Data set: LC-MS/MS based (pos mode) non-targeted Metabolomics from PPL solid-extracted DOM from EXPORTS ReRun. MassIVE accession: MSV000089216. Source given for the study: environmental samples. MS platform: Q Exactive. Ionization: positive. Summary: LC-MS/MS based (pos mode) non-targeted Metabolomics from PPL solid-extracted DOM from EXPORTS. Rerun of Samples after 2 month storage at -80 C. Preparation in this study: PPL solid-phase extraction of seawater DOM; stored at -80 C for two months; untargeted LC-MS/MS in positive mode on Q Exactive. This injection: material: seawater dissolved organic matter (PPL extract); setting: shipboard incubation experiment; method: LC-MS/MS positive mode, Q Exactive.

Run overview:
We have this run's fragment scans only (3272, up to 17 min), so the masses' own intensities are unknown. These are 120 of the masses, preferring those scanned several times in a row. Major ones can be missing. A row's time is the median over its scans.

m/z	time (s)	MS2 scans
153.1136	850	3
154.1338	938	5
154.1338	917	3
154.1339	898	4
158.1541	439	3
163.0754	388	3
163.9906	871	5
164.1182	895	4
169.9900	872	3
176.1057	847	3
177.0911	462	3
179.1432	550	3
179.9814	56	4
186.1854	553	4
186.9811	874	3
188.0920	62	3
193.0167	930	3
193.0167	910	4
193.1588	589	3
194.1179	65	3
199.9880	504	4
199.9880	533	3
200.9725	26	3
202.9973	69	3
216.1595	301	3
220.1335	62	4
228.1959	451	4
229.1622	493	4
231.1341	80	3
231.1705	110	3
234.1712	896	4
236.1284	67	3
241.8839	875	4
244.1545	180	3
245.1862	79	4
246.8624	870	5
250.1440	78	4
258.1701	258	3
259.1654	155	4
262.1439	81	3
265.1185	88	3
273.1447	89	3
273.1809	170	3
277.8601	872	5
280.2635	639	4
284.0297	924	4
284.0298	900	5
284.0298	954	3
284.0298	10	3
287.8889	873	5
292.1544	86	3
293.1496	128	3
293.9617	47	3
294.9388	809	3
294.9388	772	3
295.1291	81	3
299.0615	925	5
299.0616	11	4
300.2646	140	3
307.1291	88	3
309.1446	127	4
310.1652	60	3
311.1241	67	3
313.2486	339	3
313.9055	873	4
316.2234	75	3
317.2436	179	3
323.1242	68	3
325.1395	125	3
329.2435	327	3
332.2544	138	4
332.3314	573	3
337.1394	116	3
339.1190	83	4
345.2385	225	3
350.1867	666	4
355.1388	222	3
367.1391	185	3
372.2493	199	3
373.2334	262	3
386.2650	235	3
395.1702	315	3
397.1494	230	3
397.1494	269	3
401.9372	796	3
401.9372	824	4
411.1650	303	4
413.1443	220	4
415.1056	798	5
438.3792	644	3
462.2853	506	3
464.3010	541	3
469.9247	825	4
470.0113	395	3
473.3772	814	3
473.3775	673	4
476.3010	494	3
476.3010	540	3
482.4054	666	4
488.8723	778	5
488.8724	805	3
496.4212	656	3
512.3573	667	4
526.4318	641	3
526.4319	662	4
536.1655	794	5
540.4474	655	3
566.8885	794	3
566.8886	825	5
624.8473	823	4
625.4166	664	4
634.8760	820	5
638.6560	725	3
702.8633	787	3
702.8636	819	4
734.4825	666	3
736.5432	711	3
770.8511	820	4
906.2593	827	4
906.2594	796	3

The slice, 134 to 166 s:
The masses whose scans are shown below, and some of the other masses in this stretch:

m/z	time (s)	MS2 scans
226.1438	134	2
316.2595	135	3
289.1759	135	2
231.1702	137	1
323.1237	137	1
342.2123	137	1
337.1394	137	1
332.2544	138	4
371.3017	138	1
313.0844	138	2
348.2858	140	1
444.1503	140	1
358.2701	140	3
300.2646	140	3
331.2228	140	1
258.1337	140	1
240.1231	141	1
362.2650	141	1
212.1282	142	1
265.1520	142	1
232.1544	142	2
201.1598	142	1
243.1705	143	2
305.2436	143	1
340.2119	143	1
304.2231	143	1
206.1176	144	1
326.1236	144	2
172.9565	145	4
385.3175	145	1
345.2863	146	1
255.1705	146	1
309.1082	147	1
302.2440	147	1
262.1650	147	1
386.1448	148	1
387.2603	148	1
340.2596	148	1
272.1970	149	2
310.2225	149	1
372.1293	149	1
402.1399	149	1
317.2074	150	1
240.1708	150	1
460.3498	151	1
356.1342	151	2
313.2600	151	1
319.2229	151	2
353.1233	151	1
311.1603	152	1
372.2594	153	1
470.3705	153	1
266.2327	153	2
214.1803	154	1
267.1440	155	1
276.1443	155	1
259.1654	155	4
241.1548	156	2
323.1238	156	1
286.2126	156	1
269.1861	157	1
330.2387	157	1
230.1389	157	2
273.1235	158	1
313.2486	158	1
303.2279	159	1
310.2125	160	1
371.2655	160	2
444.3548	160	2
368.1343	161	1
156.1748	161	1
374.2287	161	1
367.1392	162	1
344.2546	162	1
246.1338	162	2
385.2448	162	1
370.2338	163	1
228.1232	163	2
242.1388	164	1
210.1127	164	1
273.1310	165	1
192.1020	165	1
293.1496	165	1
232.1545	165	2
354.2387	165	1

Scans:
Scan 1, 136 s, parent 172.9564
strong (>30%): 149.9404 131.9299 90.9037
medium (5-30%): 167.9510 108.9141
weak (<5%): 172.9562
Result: Likely inorganic or metal-containing ion. (p = 0.80)

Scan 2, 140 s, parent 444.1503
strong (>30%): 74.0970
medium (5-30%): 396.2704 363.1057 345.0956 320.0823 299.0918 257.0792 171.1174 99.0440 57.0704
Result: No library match. Formula: undetermined. Fragments with one fitting formula: 171.1174 C13H15+, 99.0440 C5H7O2+, 74.0970 C4H12N+, 57.0704 C4H9+.

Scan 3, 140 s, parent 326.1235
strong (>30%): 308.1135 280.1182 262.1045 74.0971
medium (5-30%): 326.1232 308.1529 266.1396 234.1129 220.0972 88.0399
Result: Ion C15H20NO7+, likely [M+H]+ of C15H19NO7; structure open. (p = 0.87).
Peak formulas, by exact mass:
  326.1232 precursor
  308.1135 C15H18NO6+ (loss of H2O)
  280.1182 C14H18NO5+ (loss of CH2O2)
  234.1129 C13H16NO3+ (loss of C2H4O4)
  220.0972 C12H14NO3+
  88.0399 C3H6NO2+
  74.0971 C4H12N+

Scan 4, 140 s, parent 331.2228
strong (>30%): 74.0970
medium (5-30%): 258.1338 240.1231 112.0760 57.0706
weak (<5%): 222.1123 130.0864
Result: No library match. Tentative formulas, best first: C16H31N2O5+, score 0.80. If right, neutral C16H30N2O5, [M+H]+. Under C16H31N2O5+: fragments: 258.1338 C12H20NO5+, 112.0760 C6H10NO+, 74.0970 C4H12N+, 57.0706 C4H9+.

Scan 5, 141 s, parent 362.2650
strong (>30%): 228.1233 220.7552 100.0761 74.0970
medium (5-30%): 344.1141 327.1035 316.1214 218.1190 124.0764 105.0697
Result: Ion formula probably C17H36N3O5+. This ion alone may not settle the call. (p = 0.73).
Peak formulas, by exact mass:
  124.0764 C7H10NO+
  105.0697 C8H9+
  100.0761 C5H10NO+
  74.0970 C4H12N+

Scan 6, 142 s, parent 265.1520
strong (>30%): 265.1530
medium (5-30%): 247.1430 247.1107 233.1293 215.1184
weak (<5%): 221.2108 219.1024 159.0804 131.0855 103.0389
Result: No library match. Formula: undetermined. Neutral losses: H2O to 247.1430. Fragments with one fitting formula: 103.0389 C4H7O3+.

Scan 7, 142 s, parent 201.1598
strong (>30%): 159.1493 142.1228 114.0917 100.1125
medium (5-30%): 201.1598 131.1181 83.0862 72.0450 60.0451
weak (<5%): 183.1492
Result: Tentatively N,n'-diacetyl-1,6-diaminohexane, CC(=O)NCCCCCCNC(C)=O (C10H20N2O2, [M+H]+). (p = 0.59).
Peak formulas, by exact mass:
  201.1598 precursor
  183.1492 C10H19N2O+ (loss of H2O)
  159.1493 C8H19N2O+ (loss of C2H2O)
  142.1228 C8H16NO+ (loss of C2H5NO)
  131.1181 C6H15N2O+ (loss of C4H6O)
  114.0917 C6H12NO+ (loss of C4H9NO)
  100.1125 C6H14N+
  83.0862 C6H11+
  72.0450 C3H6NO+
  60.0451 C2H6NO+
Possible structures for C10H20N2O2 [M+H]+ (probability):
  0.59 N,n'-diacetyl-1,6-diaminohexane, CC(=O)NCCCCCCNC(C)=O
  0.41 none of these

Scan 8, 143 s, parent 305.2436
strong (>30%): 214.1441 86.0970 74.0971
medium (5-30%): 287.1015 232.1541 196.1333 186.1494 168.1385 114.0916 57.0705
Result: Ion C15H33N2O4+, likely [M+NH4]+ of C15H29NO4; structure open. (p = 0.80).
Peak formulas, by exact mass:
  232.1541 C11H22NO4+ (loss of C4H11N)
  186.1494 C10H20NO2+
  114.0916 C6H12NO+
  86.0970 C5H12N+
  74.0971 C4H12N+
  57.0705 C4H9+

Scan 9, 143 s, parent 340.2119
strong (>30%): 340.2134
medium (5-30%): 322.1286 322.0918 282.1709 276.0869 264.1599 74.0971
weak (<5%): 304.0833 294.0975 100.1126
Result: Ion formula probably C18H30NO5+. (p = 0.76).
Peak formulas, by exact mass:
  340.2134 precursor
  282.1709 C15H24NO4+ (loss of C3H6O)
  264.1599 C15H22NO3+ (loss of C3H8O2)
  100.1126 C6H14N+
  74.0971 C4H12N+

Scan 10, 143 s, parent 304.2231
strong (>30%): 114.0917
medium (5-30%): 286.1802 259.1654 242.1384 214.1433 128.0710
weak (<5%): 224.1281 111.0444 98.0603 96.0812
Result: Ion formula probably C14H30N3O4+. (p = 0.54).
Peak formulas, by exact mass:
  259.1654 C12H23N2O4+ (loss of C2H7N)
  128.0710 C6H10NO2+
  114.0917 C6H12NO+
  111.0444 C6H7O2+
  98.0603 C5H8NO+
  96.0812 C6H10N+

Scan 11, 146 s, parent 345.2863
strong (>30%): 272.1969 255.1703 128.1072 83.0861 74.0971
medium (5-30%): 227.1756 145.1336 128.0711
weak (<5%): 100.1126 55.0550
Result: Ion formula probably C17H37N4O3+. This ion alone may not settle the call. (p = 0.60).
Peak formulas, by exact mass:
  272.1969 C13H26N3O3+ (loss of C4H11N)
  227.1756 C12H23N2O2+
  145.1336 C7H17N2O+
  128.1072 C7H14NO+
  128.0711 C6H10NO2+
  83.0861 C6H11+
  74.0971 C4H12N+
  55.0550 C4H7+

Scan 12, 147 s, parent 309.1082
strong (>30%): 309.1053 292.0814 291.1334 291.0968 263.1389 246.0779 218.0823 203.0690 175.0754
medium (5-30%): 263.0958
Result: Ion formula probably C14H17N2O6+. A better scan would help confirm this.

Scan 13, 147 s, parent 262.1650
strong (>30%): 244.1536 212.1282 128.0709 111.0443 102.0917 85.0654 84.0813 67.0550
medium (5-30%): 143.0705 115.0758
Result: Ion C12H24NO5+, likely [M+H]+ of C12H23NO5; structure open. (p = 0.92).
Peak formulas, by exact mass:
  212.1282 C11H18NO3+
  143.0705 C7H11O3+
  128.0709 C6H10NO2+
  115.0758 C6H11O2+
  111.0443 C6H7O2+
  102.0917 C5H12NO+
  85.0654 C5H9O+
  84.0813 C5H10N+
  67.0550 C5H7+

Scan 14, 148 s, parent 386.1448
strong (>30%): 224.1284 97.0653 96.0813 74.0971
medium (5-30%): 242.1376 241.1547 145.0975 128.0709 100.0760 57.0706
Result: Ion formula probably C17H24NO9+. A better scan would help confirm this. (p = 0.77).
Peak formulas, by exact mass:
  224.1284 C12H18NO3+
  97.0653 C6H9O+
  57.0706 C4H9+

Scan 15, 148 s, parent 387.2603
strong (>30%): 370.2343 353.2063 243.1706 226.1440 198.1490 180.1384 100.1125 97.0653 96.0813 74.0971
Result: Ion C18H35N4O5+, likely [M+H]+ of C18H34N4O5; structure open. (p = 0.86).
Peak formulas, by exact mass:
  370.2343 C18H32N3O5+ (loss of NH3)
  243.1706 C12H23N2O3+
  226.1440 C12H20NO3+
  198.1490 C11H20NO2+
  180.1384 C11H18NO+
  100.1125 C6H14N+
  97.0653 C6H9O+
  96.0813 C6H10N+
  74.0971 C4H12N+

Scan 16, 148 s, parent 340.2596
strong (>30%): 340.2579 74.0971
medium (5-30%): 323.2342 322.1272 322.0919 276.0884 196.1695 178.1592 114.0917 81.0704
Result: Ion C18H34N3O3+, likely [M+H]+ of C18H33N3O3; structure open. (p = 0.77).
Peak formulas, by exact mass:
  340.2579 precursor
  323.2342 C18H31N2O3+ (loss of NH3)
  196.1695 C12H22NO+
  178.1592 C12H20N+
  114.0917 C6H12NO+
  81.0704 C6H9+
  74.0971 C4H12N+

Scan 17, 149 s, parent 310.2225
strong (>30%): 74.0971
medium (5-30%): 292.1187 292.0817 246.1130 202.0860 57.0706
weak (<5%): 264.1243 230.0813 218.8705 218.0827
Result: Ion formula probably C14H32NO6+. (p = 0.53).
Peak formulas, by exact mass:
  74.0971 C4H12N+
  57.0706 C4H9+

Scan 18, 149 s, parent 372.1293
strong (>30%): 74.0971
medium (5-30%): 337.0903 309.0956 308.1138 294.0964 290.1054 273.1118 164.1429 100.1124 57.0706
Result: Ion formula probably C16H22NO9+. (p = 0.54).
Peak formulas, by exact mass:
  308.1138 C15H18NO6+ (loss of CH2O2 + H2O)
  164.1429 C11H18N+
  100.1124 C6H14N+
  74.0971 C4H12N+
  57.0706 C4H9+

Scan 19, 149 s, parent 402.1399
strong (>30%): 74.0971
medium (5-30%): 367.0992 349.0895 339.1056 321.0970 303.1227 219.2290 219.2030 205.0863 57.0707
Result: Ion formula probably C17H24NO10+. This ion alone may not settle the call. (p = 0.71).
Peak formulas, by exact mass:
  321.0970 C16H17O7+
  205.0863 C12H13O3+
  57.0707 C4H9+

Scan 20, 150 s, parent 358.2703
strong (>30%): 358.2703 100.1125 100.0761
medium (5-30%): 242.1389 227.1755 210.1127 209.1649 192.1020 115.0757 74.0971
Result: Ion C18H36N3O4+, likely [M+H]+ of C18H35N3O4; structure open. (p = 0.90).
Peak formulas, by exact mass:
  358.2703 precursor
  242.1389 C12H20NO4+
  227.1755 C12H23N2O2+
  209.1649 C12H21N2O+
  192.1020 C11H14NO2+
  115.0757 C6H11O2+
  100.1125 C6H14N+
  100.0761 C5H10NO+
  74.0971 C4H12N+

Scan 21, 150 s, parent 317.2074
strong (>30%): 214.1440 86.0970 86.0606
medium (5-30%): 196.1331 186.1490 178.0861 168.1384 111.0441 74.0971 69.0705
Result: Ion C15H29N2O5+, likely [M+H]+ of C15H28N2O5; structure open. (p = 0.95).
Peak formulas, by exact mass:
  214.1440 C11H20NO3+
  196.1331 C11H18NO2+
  186.1490 C10H20NO2+
  168.1384 C10H18NO+
  111.0441 C6H7O2+
  86.0970 C5H12N+
  86.0606 C4H8NO+
  74.0971 C4H12N+
  69.0705 C5H9+

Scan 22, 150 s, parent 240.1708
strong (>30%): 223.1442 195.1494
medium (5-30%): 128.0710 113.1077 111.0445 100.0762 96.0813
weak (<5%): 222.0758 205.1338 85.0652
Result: Composition C12H22N3O2+; not identified further. (p = 1.00).
Peak formulas, by exact mass:
  223.1442 C12H19N2O2+ (loss of NH3)
  205.1338 C12H17N2O+ (loss of H2O + NH3)
  195.1494 C11H19N2O+ (loss of CH3NO)
  128.0710 C6H10NO2+
  113.1077 C6H13N2+
  111.0445 C6H7O2+
  100.0762 C5H10NO+
  96.0813 C6H10N+

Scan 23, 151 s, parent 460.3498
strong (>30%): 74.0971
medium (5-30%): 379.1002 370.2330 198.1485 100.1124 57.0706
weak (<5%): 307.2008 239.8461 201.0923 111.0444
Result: Composition C22H46N5O5+; not identified further. This ion alone may not settle the call. (p = 0.95).
Peak formulas, by exact mass:
  201.0923 C13H13O2+
  111.0444 C6H7O2+
  100.1124 C6H14N+
  74.0971 C4H12N+
  57.0706 C4H9+

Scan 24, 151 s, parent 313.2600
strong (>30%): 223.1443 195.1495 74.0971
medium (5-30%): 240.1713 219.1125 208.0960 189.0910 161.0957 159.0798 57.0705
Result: Ion formula probably C16H33N4O2+. This ion alone may not settle the call. (p = 0.53).
Peak formulas, by exact mass:
  240.1713 C12H22N3O2+ (loss of C4H11N)
  195.1495 C11H19N2O+
  161.0957 C11H13O+
  74.0971 C4H12N+
  57.0705 C4H9+

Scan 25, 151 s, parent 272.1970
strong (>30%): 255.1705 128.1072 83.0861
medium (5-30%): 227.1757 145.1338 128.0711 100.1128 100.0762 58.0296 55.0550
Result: Composition C13H26N3O3+; not identified further. (p = 0.96).
Peak formulas, by exact mass:
  255.1705 C13H23N2O3+ (loss of NH3)
  227.1757 C12H23N2O2+ (loss of CH3NO)
  145.1338 C7H17N2O+
  128.1072 C7H14NO+
  128.0711 C6H10NO2+
  100.1128 C6H14N+
  100.0762 C5H10NO+
  83.0861 C6H11+
  58.0296 C2H4NO+
  55.0550 C4H7+

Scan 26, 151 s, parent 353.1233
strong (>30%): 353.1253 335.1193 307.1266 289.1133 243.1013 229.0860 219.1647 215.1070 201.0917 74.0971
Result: Ion C17H21O8+, likely [M+H]+ of C17H20O8; structure open. (p = 0.83).
Peak formulas, by exact mass:
  353.1253 precursor
  243.1013 C15H15O3+
  229.0860 C14H13O3+
  215.1070 C14H15O2+
  201.0917 C13H13O2+

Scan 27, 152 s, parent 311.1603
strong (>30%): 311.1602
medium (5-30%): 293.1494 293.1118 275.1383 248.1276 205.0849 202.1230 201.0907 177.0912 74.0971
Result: Probably not a sample metabolite as such: calcium adduct ion, CaC9H27N4O5+. (p = 0.54)

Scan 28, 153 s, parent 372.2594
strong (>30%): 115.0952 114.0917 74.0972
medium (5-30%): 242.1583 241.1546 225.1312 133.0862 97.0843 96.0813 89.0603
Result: Composition C16H38NO8+; not identified further. A better scan would help confirm this. (p = 0.95).
Peak formulas, by exact mass:
  133.0862 C6H13O3+
  89.0603 C4H9O2+

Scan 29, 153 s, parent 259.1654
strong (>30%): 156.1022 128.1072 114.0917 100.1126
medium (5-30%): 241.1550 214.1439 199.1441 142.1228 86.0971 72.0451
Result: Ion C12H23N2O4+, likely [M+H]+ of C12H22N2O4; structure open. (p = 0.86).
Peak formulas, by exact mass:
  241.1550 C12H21N2O3+ (loss of H2O)
  214.1439 C11H20NO3+ (loss of CH3NO)
  199.1441 C10H19N2O2+ (loss of C2H4O2)
  156.1022 C8H14NO2+
  142.1228 C8H16NO+
  128.1072 C7H14NO+
  114.0917 C6H12NO+
  100.1126 C6H14N+
  86.0971 C5H12N+
  72.0451 C3H6NO+

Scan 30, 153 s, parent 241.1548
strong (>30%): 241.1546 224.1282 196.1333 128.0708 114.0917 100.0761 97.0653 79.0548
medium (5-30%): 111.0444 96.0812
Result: Comes out with scan 29, and together they fit one molecule, C12H22N2O4, as [M+H]+ there and [M+H-H2O]+ here. The ion is then C12H21N2O3+.
Peak formulas, by exact mass:
  241.1546 precursor
  224.1282 C12H18NO3+ (loss of NH3)
  196.1333 C11H18NO2+ (loss of CH3NO)
  128.0708 C6H10NO2+
  114.0917 C6H12NO+
  111.0444 C6H7O2+
  100.0761 C5H10NO+
  97.0653 C6H9O+
  96.0812 C6H10N+
  79.0548 C6H7+

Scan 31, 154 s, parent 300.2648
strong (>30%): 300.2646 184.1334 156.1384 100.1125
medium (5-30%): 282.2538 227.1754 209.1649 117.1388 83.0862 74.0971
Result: Ion C16H34N3O2+, likely [M+H]+ of C16H33N3O2; structure open. (p = 0.99).
Peak formulas, by exact mass:
  300.2646 precursor
  227.1754 C12H23N2O2+ (loss of C4H11N)
  184.1334 C10H18NO2+
  156.1384 C9H18NO+
  117.1388 C6H17N2+
  100.1125 C6H14N+
  83.0862 C6H11+
  74.0971 C4H12N+
Possible structures for C16H33N3O2 [M+H]+ (probability):
  0.17 CCCCNC(=O)CCCCC(=O)NCCCCCCN (in silico)
  0.83 none of these

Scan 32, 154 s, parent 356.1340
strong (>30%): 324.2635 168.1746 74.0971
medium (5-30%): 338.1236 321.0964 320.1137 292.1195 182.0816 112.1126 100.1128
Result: Ion C16H22NO8+, likely [M+H]+ of C16H21NO8; structure open. (p = 0.85).
Peak formulas, by exact mass:
  338.1236 C16H20NO7+ (loss of H2O)
  320.1137 C16H18NO6+ (loss of 2 H2O)
  292.1195 C15H18NO5+ (loss of CH2O2 + H2O)
  182.0816 C9H12NO3+
  112.1126 C7H14N+
  100.1128 C6H14N+
  74.0971 C4H12N+

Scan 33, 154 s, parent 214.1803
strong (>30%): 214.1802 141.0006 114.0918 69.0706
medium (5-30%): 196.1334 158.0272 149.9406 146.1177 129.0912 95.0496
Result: Ion C12H24NO2+, likely [M+H]+ of C12H23NO2; structure open. (p = 0.97).
Peak formulas, by exact mass:
  214.1802 precursor
  146.1177 C7H16NO2+ (loss of C5H8)
  129.0912 C7H13O2+ (loss of C5H11N)
  114.0918 C6H12NO+
  95.0496 C6H7O+
  69.0706 C5H9+

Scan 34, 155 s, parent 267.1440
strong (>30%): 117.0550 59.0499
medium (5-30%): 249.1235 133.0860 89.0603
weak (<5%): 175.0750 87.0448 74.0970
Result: Ion C11H23O7+, likely [M+H]+ of C11H22O7; structure open. (p = 0.99).
Peak formulas, by exact mass:
  133.0860 C6H13O3+
  117.0550 C5H9O3+
  89.0603 C4H9O2+
  87.0448 C4H7O2+
  59.0499 C3H7O+

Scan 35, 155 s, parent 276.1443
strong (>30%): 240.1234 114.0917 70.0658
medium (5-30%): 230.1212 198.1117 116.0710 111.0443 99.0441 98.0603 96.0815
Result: Ion C12H22NO6+, likely [M+H]+ of C12H21NO6; structure open. (p = 0.82).
Peak formulas, by exact mass:
  240.1234 C12H18NO4+ (loss of 2 H2O)
  116.0710 C5H10NO2+
  114.0917 C6H12NO+
  111.0443 C6H7O2+
  99.0441 C5H7O2+
  98.0603 C5H8NO+
  96.0815 C6H10N+
  70.0658 C4H8N+

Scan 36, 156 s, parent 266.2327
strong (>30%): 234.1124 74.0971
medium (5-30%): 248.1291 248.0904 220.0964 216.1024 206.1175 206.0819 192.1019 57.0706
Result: Ion formula probably C13H32NO4+. The call may need more than this one scan.

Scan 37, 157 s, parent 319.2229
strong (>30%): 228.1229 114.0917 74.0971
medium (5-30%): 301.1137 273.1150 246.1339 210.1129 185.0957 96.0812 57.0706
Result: Ion C15H31N2O5+, likely [M+NH4]+ of C15H27NO5; structure open. (p = 0.79).
Peak formulas, by exact mass:
  246.1339 C11H20NO5+ (loss of C4H11N)
  114.0917 C6H12NO+
  96.0812 C6H10N+
  74.0971 C4H12N+
  57.0706 C4H9+

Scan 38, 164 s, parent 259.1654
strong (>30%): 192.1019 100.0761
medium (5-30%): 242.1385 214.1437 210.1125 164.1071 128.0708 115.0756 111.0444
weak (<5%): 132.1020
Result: Ion C12H23N2O4+, likely [M+H]+ of C12H22N2O4; structure open. (p = 0.81).
Peak formulas, by exact mass:
  242.1385 C12H20NO4+ (loss of NH3)
  214.1437 C11H20NO3+ (loss of CH3NO)
  210.1125 C11H16NO3+
  192.1019 C11H14NO2+
  164.1071 C10H14NO+
  132.1020 C6H14NO2+
  128.0708 C6H10NO2+
  115.0756 C6H11O2+
  111.0444 C6H7O2+
  100.0761 C5H10NO+

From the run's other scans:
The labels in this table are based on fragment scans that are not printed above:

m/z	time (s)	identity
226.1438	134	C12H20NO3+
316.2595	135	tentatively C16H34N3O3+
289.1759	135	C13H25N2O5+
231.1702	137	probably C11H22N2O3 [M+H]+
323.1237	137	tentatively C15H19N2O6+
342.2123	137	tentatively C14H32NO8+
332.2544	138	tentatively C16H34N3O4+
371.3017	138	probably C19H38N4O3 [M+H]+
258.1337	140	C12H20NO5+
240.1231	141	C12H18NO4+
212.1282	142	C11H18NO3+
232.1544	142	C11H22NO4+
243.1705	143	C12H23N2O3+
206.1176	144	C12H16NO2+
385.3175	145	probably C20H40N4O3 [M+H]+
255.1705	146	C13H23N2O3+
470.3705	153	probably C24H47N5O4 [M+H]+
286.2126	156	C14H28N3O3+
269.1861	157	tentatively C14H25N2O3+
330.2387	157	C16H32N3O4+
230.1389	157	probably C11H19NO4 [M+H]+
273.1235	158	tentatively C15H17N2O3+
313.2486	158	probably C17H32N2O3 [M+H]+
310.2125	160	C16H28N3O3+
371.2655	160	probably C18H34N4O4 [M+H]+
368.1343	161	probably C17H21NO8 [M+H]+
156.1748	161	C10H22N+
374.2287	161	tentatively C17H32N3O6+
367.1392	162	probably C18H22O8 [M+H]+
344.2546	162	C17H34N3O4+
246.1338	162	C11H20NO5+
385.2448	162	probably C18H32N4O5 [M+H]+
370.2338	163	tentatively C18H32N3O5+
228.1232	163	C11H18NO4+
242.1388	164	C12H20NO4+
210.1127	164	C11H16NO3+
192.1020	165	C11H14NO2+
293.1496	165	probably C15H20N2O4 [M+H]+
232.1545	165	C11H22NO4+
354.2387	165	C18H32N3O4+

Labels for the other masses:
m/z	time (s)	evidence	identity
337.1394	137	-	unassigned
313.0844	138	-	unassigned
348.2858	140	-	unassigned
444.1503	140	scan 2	unassigned
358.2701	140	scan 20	probably C18H35N3O4 [M+H]+
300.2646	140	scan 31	probably C16H33N3O2 [M+H]+
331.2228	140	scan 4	unassigned
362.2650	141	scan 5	tentatively C17H36N3O5+
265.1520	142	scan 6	unassigned
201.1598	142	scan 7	tentatively N,n'-diacetyl-1,6-diaminohexane, C10H20N2O2 [M+H]+
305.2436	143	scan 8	probably C15H29NO4 [M+NH4]+
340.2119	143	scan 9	tentatively C18H30NO5+
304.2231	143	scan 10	tentatively C14H30N3O4+
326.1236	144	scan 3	probably C15H19NO7 [M+H]+
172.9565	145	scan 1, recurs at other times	probably an inorganic or metal-containing ion (perhaps background, or a peak's tail)
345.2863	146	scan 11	tentatively C17H37N4O3+
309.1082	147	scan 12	tentatively C14H17N2O6+
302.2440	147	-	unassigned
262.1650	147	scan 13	probably C12H23NO5 [M+H]+
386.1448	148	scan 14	tentatively C17H24NO9+
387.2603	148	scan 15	probably C18H34N4O5 [M+H]+
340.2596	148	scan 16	probably C18H33N3O3 [M+H]+
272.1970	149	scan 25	C13H26N3O3+
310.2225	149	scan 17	tentatively C14H32NO6+
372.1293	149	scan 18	tentatively C16H22NO9+
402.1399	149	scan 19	tentatively C17H24NO10+
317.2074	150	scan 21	probably C15H28N2O5 [M+H]+
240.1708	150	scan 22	C12H22N3O2+
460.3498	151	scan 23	probably C22H46N5O5+
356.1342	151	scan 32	probably C16H21NO8 [M+H]+
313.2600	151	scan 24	tentatively C16H33N4O2+
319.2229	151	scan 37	probably C15H27NO5 [M+NH4]+
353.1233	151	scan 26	probably C17H20O8 [M+H]+
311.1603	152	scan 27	probably a calcium adduct ion
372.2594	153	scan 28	probably C16H38NO8+
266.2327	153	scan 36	tentatively C13H32NO4+
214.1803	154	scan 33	probably C12H23NO2 [M+H]+
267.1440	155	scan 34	probably C11H22O7 [M+H]+
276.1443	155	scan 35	probably C12H21NO6 [M+H]+
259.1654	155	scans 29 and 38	probably C12H22N2O4 [M+H]+
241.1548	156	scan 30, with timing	probably [M+H-H2O]+ of the molecule that gives 259.1654 (C12H22N2O4)
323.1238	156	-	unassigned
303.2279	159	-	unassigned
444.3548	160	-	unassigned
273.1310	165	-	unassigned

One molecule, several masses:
- At 155 s, 2 masses probably come from one molecule, C12H22N2O4: 259.1654 [M+H]+ and 241.1548 [M+H-H2O]+.